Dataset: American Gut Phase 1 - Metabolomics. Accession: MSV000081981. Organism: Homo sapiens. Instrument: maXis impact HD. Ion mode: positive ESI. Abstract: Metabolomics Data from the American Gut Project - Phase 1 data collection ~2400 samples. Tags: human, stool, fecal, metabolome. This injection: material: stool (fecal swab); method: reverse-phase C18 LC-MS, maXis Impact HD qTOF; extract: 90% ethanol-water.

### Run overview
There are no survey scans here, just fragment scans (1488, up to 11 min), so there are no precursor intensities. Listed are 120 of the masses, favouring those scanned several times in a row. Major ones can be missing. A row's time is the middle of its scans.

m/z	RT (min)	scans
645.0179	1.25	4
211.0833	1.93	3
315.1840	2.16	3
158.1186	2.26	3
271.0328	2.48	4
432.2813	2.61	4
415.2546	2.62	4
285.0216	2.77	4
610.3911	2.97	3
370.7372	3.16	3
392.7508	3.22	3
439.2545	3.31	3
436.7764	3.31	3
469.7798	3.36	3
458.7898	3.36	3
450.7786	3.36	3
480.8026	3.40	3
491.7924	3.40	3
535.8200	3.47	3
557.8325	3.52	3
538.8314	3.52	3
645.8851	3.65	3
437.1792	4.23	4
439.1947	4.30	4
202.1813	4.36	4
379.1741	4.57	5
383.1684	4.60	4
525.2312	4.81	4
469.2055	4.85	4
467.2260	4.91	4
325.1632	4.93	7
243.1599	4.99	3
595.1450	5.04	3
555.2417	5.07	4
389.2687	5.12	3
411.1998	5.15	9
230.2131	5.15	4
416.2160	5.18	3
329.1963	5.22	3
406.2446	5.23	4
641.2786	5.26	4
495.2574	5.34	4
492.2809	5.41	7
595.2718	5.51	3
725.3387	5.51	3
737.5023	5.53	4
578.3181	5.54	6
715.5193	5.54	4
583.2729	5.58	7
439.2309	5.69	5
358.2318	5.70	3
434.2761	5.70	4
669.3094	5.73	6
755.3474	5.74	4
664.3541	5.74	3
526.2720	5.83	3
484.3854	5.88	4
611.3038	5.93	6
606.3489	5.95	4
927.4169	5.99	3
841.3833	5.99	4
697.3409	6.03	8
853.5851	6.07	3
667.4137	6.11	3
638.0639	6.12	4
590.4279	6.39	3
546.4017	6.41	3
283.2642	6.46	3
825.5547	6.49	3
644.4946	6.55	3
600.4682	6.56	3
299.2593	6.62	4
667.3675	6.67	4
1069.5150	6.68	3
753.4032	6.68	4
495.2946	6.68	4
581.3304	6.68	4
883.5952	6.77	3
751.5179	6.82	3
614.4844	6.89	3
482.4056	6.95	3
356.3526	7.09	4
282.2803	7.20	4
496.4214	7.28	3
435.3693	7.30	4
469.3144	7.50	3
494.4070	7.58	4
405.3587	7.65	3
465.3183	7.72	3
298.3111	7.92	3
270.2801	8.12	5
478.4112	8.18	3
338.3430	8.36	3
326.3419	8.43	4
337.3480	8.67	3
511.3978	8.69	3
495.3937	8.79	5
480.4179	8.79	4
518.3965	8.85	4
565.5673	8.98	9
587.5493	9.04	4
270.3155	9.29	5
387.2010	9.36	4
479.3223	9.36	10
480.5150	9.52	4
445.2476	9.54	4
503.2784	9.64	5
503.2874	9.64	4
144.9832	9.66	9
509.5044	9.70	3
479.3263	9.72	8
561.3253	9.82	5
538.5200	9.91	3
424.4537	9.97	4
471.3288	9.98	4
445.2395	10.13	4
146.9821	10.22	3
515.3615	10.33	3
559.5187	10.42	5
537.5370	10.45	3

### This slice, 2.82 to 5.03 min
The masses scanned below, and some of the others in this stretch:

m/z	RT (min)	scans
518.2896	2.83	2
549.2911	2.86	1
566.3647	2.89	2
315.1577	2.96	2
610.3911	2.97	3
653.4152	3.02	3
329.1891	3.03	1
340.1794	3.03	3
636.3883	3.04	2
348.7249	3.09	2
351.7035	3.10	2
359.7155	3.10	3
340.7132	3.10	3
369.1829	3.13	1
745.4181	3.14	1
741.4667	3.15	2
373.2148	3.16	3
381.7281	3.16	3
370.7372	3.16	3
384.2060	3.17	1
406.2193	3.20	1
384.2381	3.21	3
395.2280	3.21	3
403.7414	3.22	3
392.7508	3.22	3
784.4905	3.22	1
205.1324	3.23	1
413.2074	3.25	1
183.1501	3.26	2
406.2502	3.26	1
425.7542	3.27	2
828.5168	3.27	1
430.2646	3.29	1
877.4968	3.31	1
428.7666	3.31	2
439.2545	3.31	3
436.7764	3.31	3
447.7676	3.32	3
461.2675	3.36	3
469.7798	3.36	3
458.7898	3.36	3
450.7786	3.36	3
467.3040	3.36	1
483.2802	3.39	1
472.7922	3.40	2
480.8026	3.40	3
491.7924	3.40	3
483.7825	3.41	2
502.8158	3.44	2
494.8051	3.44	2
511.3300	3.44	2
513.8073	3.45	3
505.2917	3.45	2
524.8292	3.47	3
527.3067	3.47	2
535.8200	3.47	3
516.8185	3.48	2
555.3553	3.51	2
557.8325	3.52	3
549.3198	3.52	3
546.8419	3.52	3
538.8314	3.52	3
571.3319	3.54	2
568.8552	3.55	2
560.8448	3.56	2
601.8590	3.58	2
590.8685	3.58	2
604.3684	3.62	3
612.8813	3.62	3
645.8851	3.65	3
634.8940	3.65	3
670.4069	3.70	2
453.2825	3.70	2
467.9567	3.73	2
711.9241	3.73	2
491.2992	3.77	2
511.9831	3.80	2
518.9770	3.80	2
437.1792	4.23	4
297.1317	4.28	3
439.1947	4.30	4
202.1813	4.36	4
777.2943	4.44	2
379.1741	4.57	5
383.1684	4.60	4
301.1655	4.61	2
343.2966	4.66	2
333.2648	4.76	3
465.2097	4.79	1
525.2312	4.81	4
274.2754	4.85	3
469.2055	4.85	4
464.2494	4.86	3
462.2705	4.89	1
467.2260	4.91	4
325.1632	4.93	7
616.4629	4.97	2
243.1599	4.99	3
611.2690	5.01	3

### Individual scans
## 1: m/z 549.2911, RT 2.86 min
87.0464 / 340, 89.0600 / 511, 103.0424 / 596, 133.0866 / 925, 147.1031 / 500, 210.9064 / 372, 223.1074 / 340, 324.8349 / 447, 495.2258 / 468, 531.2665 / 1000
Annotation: Low-mass fragments fit 89.0600 C4H9O2+.

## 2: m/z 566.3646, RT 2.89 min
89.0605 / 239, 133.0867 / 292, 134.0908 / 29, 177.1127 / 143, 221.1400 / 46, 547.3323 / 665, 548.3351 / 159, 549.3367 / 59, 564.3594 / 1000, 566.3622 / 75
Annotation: Low-mass fragments fit 89.0605 C4H9O2+.

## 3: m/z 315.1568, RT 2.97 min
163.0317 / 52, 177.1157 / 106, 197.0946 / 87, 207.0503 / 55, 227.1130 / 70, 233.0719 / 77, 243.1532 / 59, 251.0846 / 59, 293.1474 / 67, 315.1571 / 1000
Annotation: Best ion formula, uncertain: C19H23O4+. A better scan would help confirm this.

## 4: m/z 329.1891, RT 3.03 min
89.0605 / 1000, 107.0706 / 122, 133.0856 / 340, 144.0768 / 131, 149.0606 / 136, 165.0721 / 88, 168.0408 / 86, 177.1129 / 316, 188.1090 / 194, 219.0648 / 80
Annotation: Low-mass fragments fit 107.0706 C4H11O3+, 89.0605 C4H9O2+.

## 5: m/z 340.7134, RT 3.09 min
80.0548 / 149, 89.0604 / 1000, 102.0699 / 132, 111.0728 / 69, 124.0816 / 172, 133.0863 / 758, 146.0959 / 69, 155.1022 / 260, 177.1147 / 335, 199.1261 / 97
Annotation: Low-mass fragments fit 89.0604 C4H9O2+.

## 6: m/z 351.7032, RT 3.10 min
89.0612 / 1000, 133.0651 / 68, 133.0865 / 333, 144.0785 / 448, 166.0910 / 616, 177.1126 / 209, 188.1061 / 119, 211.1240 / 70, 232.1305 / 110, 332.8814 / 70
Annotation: No confident match or formula.

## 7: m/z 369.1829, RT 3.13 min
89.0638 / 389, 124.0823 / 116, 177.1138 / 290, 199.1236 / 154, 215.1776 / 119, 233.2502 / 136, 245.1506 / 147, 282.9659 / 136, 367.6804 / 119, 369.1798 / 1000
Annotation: Best ion formula, uncertain: C21H25N2O4+. A better scan would help confirm this.

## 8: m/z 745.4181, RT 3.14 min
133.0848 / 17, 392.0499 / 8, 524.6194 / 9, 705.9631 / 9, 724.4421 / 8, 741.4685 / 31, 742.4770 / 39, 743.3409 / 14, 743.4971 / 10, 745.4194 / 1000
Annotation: Best ion formula, uncertain: C32H66NaO17+. A better scan would help confirm this.

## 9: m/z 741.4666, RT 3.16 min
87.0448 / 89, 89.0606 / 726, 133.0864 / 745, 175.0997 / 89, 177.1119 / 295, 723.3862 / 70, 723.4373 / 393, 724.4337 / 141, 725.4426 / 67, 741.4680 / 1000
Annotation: Low-mass fragments fit 87.0448 C4H7O2+.

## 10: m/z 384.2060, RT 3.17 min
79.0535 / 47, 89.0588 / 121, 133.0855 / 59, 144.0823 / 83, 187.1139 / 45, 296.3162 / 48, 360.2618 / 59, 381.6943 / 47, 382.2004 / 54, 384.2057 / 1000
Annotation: Low-mass fragments fit 89.0588 C4H9O2+, 79.0535 C6H7+.

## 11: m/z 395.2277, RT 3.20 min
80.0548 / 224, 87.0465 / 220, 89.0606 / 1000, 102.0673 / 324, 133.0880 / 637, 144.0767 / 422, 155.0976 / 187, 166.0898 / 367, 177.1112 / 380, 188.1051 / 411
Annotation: Not annotated.

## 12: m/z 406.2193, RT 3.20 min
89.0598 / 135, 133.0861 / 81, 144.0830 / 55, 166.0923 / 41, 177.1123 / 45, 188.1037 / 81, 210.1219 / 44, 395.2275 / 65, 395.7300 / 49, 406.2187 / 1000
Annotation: Probably not a sample metabolite as such: magnesium adduct ion, MgC16H35N4O4Cl+.

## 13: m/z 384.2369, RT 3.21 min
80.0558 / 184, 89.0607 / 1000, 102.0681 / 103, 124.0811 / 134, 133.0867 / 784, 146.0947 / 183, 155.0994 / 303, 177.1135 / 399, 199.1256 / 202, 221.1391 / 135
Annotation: Best ion formula, uncertain: C20H34NO6+. A better scan would help confirm this.

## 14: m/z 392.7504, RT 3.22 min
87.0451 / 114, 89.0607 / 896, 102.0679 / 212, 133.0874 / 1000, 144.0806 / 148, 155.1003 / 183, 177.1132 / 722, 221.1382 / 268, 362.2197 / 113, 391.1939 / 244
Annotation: Low-mass fragments fit 144.0806 C10H10N+.

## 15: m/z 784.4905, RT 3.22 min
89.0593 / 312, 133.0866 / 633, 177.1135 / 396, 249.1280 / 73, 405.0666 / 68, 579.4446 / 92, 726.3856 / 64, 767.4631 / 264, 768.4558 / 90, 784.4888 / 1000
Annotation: Best ion formula, uncertain: C34H74NO18+. Class: Organooxygen compounds.
Fragment ions: m/z 89.0593 C4H9O2+ | m/z 177.1135 C11H15NO+• | m/z 249.1280 C18H17O+ | m/z 579.4446 C31H63O9+ | m/z 767.4631 C34H71O18+ (NH3 lost) | m/z 768.4558 C33H70NO18+ (CH4 lost) | m/z 784.4888 precursor

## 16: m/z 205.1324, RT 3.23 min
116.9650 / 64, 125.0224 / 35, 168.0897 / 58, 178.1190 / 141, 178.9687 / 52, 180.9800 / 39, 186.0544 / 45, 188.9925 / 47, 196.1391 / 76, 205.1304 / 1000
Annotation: Composition C10H18N2NaO+; not identified further. A better scan would help confirm this.

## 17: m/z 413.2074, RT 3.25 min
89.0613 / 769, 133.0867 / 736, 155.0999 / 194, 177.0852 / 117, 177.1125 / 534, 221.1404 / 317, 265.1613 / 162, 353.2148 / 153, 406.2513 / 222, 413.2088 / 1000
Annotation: Unknown.

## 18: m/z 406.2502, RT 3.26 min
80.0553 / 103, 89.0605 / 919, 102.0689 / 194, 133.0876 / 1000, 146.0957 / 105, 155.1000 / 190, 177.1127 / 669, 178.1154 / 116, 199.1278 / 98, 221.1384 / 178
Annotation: Low-mass fragments fit 146.0957 C10H12N+, 89.0605 C4H9O2+.

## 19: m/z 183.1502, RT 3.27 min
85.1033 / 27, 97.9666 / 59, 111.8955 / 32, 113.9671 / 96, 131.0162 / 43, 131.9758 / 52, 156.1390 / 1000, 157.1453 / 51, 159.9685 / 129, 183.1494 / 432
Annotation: Ion C10H19N2O+, likely [M+H]+ of C10H18N2O; structure open.
Fragment ions: m/z 156.1390 C9H18NO+ (HCN lost) | m/z 183.1494 precursor

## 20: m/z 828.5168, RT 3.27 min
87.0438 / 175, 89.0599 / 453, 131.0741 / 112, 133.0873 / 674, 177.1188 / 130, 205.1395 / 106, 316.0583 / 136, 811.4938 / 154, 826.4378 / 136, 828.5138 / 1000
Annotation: Best ion formula, uncertain: C36H78NO19+.

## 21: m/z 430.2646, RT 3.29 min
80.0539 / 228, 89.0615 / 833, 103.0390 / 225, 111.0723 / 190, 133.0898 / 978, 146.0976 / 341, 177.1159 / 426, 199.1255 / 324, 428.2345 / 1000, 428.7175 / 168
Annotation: Best ion formula, uncertain: C18H40NO10+. A better scan would help confirm this. Some main peaks are unassigned, so the spectrum may be mixed.

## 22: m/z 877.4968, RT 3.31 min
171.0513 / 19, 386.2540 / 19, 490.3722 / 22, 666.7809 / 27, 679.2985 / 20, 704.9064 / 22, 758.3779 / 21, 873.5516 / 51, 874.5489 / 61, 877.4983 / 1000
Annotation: Best ion formula, uncertain: C38H78NaO20+. Another ion of the same compound would help confirm this.

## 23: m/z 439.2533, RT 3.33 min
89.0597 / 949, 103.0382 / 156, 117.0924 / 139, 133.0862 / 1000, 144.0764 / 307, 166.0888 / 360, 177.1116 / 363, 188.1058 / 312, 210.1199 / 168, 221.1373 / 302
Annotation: Best ion formula, uncertain: C20H39O10+. Another ion of the same compound would help confirm this.
Fragment ions: m/z 89.0597 C4H9O2+ | m/z 103.0382 C4H7O3+ | m/z 177.1116 C8H17O4+ | m/z 221.1373 C10H21O5+

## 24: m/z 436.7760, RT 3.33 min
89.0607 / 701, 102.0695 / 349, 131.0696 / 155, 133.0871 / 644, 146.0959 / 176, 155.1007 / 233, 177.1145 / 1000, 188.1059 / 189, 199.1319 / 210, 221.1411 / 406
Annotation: Low-mass fragments fit 146.0959 C10H12N+.

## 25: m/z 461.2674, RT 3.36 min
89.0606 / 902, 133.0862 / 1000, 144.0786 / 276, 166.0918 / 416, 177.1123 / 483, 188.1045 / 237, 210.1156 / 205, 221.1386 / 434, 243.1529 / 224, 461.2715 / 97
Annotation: Unknown.

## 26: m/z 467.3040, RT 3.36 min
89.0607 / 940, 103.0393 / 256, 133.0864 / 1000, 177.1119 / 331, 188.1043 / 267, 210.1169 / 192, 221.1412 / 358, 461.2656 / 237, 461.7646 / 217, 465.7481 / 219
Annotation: Low-mass fragments fit 103.0393 C4H7O3+.

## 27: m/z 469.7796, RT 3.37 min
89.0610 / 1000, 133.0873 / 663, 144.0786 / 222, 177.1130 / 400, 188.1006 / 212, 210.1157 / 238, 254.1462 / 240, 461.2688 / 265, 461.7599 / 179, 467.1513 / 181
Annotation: Not annotated.

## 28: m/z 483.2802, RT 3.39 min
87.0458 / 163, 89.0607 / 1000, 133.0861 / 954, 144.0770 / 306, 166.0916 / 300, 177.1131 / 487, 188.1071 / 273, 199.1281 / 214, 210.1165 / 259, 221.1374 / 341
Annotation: Best ion formula, uncertain: C22H43O11+. Another ion of the same compound would help confirm this.

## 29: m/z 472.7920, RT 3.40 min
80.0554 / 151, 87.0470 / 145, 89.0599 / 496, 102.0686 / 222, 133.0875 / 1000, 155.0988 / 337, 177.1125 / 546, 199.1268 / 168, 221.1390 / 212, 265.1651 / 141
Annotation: Low-mass fragments fit 89.0599 C4H9O2+.

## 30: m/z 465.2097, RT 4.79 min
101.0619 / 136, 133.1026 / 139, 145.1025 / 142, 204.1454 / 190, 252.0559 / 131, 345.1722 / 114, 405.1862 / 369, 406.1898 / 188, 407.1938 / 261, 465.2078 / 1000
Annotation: Best ion formula, uncertain: C22H34NaO9+. A better scan would help confirm this.

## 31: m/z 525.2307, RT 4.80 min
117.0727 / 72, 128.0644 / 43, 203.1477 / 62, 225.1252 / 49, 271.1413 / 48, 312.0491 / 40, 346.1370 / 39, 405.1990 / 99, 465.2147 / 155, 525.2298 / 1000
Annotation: Best ion formula, uncertain: C24H38NaO11+. A better scan would help confirm this.

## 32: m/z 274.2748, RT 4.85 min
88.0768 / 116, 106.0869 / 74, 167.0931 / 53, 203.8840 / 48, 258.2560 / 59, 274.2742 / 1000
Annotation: Composition C16H36NO2+; not identified further.

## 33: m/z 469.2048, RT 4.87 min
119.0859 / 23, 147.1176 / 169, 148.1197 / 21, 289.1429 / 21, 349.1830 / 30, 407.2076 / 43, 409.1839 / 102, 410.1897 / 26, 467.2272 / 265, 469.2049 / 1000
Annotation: Best ion formula, uncertain: C21H34NaO10+. A better scan would help confirm this.

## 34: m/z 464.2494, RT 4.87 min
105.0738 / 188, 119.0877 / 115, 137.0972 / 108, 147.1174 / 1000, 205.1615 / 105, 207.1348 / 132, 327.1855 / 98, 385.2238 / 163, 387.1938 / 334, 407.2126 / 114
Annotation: Ion C21H38NO10+, likely [M+NH4]+ of C21H34O10; structure open. A better scan would help confirm this.
Fragment ions: m/z 147.1174 C11H15+ | m/z 385.2238 C20H33O7+ (CH5NO3 lost)

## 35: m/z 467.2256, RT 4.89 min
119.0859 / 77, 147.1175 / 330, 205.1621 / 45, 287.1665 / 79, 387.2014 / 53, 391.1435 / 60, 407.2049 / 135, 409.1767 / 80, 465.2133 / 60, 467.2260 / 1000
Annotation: Best ion formula, uncertain: C26H29F2N4O2+.
Possible structures for C26H28F2N4O2 [M+H]+ (probability): 0.15 CC(C)Cn1c(=O)c2c(ncn2Cc2ccc(C(C)(C)C)cc2)n(-c2ccc(F)cc2F)c1=O | 0.85 something else
Fragment ions: m/z 387.2014 C23H27F2NO2+• | m/z 467.2260 precursor

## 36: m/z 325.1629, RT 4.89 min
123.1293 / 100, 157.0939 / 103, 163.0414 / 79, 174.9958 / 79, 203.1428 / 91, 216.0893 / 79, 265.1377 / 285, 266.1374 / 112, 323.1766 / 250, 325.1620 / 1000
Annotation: Best ion formula, uncertain: C15H26NaO6+. A better scan would help confirm this.

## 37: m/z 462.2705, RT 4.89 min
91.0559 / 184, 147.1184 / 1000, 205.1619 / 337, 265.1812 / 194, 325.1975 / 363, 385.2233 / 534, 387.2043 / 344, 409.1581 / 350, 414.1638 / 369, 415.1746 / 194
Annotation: Composition C22H40NO9+; not identified further. A better scan would help confirm this. Some main peaks are unassigned, so the spectrum may be mixed.

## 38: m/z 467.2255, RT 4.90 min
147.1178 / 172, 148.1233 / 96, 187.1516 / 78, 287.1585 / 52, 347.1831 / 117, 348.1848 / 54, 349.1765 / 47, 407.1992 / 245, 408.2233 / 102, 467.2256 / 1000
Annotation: Best ion formula, uncertain: C22H36NaO9+. A better scan would help confirm this.

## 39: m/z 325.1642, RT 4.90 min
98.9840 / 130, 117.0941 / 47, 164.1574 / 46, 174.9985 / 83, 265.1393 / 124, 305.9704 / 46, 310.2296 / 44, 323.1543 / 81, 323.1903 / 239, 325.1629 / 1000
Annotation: Best ion formula, uncertain: C15H26NaO6+. A better scan would help confirm this.

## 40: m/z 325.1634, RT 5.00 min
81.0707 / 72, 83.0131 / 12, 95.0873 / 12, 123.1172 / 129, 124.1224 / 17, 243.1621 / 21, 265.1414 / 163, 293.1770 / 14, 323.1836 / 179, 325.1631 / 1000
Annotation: Best ion formula, uncertain: C15H26NaO6+. A better scan would help confirm this.
Fragment ions: m/z 81.0707 C6H9+ | m/z 83.0131 C4H3O2+ | m/z 123.1172 C9H15+ | m/z 265.1414 C13H22NaO4+ (C2H4O2 lost) | m/z 325.1631 precursor

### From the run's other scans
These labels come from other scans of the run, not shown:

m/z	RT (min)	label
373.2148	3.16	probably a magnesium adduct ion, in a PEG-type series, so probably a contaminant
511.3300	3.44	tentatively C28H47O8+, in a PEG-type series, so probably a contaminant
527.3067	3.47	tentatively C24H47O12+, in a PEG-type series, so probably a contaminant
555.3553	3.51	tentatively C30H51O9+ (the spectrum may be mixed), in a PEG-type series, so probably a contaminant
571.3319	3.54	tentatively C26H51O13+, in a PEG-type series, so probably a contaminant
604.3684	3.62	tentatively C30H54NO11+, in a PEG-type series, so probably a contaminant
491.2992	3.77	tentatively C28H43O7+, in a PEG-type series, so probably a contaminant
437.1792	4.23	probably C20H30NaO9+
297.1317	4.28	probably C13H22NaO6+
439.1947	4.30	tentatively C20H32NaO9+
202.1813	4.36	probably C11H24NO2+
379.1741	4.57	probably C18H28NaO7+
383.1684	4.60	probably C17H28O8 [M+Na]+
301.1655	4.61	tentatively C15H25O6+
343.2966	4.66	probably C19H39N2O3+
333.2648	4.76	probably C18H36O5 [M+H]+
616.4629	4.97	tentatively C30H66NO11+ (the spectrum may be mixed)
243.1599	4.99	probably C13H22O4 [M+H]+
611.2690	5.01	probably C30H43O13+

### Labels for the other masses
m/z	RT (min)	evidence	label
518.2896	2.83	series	probably a PEG-type polymer or detergent, in a series 44.026 Da apart in neutral mass
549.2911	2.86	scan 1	unknown
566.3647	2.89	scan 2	unknown
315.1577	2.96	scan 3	tentatively C19H23O4+
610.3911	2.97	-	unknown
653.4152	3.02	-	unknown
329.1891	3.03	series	probably a PEG-type polymer or detergent, in a series 44.026 Da apart in neutral mass
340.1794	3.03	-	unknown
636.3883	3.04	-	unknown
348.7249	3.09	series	probably a PEG-type polymer or detergent, in a series 44.026 Da apart in neutral mass
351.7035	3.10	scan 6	unknown
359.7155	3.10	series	probably a PEG-type polymer or detergent, in a series 44.026 Da apart in neutral mass
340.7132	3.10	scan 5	unknown
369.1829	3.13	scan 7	tentatively C21H25N2O4+
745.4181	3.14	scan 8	tentatively C32H66NaO17+
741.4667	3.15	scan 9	unknown
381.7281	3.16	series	probably a PEG-type polymer or detergent, in a series 44.026 Da apart in neutral mass
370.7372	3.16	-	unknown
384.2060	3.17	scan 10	unknown
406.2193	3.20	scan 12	probably a magnesium adduct ion
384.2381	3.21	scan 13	tentatively C20H34NO6+
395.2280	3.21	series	probably a PEG-type polymer or detergent, in a series 44.026 Da apart in neutral mass
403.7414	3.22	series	probably a PEG-type polymer or detergent, in a series 44.026 Da apart in neutral mass
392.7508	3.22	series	probably a PEG-type polymer or detergent, in a series 44.026 Da apart in neutral mass
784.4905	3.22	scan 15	tentatively C34H74NO18+
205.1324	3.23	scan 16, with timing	probably [M+Na]+ of the molecule that gives 183.1501 (C10H18N2O)
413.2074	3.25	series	probably a PEG-type polymer or detergent, in a series 44.026 Da apart in neutral mass
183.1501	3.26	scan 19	probably C10H18N2O [M+H]+
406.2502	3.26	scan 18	unknown
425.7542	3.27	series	probably a PEG-type polymer or detergent, in a series 44.026 Da apart in neutral mass
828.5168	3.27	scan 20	tentatively C36H78NO19+
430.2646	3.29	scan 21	tentatively C18H40NO10+ (the spectrum may be mixed)
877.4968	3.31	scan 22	tentatively C38H78NaO20+
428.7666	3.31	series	probably a PEG-type polymer or detergent, in a series 44.026 Da apart in neutral mass
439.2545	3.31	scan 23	tentatively C20H39O10+, in a PEG-type series, so probably a contaminant
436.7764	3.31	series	probably a PEG-type polymer or detergent, in a series 44.026 Da apart in neutral mass
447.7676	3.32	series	probably a PEG-type polymer or detergent, in a series 44.026 Da apart in neutral mass
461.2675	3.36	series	probably a PEG-type polymer or detergent, in a series 44.026 Da apart in neutral mass
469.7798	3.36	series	probably a PEG-type polymer or detergent, in a series 44.026 Da apart in neutral mass
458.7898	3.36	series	probably a PEG-type polymer or detergent, in a series 44.026 Da apart in neutral mass
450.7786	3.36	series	probably a PEG-type polymer or detergent, in a series 44.026 Da apart in neutral mass
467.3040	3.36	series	probably a PEG-type polymer or detergent, in a series 44.026 Da apart in neutral mass
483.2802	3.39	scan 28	tentatively C22H43O11+, in a PEG-type series, so probably a contaminant
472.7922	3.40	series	probably a PEG-type polymer or detergent, in a series 44.026 Da apart in neutral mass
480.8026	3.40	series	probably a PEG-type polymer or detergent, in a series 44.026 Da apart in neutral mass
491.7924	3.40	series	probably a PEG-type polymer or detergent, in a series 44.026 Da apart in neutral mass
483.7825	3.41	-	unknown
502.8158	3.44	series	probably a PEG-type polymer or detergent, in a series 44.026 Da apart in neutral mass
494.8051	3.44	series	probably a PEG-type polymer or detergent, in a series 44.026 Da apart in neutral mass
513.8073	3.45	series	probably a PEG-type polymer or detergent, in a series 44.026 Da apart in neutral mass
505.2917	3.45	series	probably a PEG-type polymer or detergent, in a series 44.026 Da apart in neutral mass
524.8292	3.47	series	probably a PEG-type polymer or detergent, in a series 44.026 Da apart in neutral mass
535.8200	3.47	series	probably a PEG-type polymer or detergent, in a series 44.026 Da apart in neutral mass
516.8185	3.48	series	probably a PEG-type polymer or detergent, in a series 44.026 Da apart in neutral mass
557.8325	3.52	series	probably a PEG-type polymer or detergent, in a series 44.026 Da apart in neutral mass
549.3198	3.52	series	probably a PEG-type polymer or detergent, in a series 44.026 Da apart in neutral mass
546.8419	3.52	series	probably a PEG-type polymer or detergent, in a series 44.026 Da apart in neutral mass
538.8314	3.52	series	probably a PEG-type polymer or detergent, in a series 44.026 Da apart in neutral mass
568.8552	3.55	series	probably a PEG-type polymer or detergent, in a series 44.026 Da apart in neutral mass
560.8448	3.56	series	probably a PEG-type polymer or detergent, in a series 44.026 Da apart in neutral mass
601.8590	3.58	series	probably a PEG-type polymer or detergent, in a series 44.026 Da apart in neutral mass
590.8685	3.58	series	probably a PEG-type polymer or detergent, in a series 44.026 Da apart in neutral mass
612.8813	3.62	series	probably a PEG-type polymer or detergent, in a series 44.026 Da apart in neutral mass
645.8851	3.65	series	probably a PEG-type polymer or detergent, in a series 44.026 Da apart in neutral mass
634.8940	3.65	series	probably a PEG-type polymer or detergent, in a series 44.026 Da apart in neutral mass
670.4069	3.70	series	probably a PEG-type polymer or detergent, in a series 44.026 Da apart in neutral mass
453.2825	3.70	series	probably a PEG-type polymer or detergent, in a series 44.026 Da apart in neutral mass
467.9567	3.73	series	probably a PEG-type polymer or detergent, in a series 44.026 Da apart in neutral mass
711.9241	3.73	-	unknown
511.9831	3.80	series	probably a PEG-type polymer or detergent, in a series 44.026 Da apart in neutral mass
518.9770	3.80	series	probably a PEG-type polymer or detergent, in a series 44.026 Da apart in neutral mass
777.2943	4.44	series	probably a PEG-type polymer or detergent, in a series 44.026 Da apart in neutral mass
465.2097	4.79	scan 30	tentatively C22H34NaO9+
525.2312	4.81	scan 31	tentatively C24H38NaO11+
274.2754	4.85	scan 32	probably C16H36NO2+
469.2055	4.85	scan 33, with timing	probably [M+Na]+ of the molecule that gives 464.2494 (C21H34O10)
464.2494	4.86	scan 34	probably C21H34O10 [M+NH4]+
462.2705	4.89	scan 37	probably C22H40NO9+ (the spectrum may be mixed)
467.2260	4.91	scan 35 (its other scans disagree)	tentatively C26H29F2N4O2+
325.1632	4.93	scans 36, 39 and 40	tentatively C15H26NaO6+

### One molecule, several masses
- At 3.26 min, 2 masses probably come from one molecule, C10H18N2O: 183.1501 [M+H]+ and 205.1324 [M+Na]+.
- At 4.86 min, 2 masses probably come from one molecule, C21H34O10: 464.2494 [M+NH4]+ and 469.2055 [M+Na]+.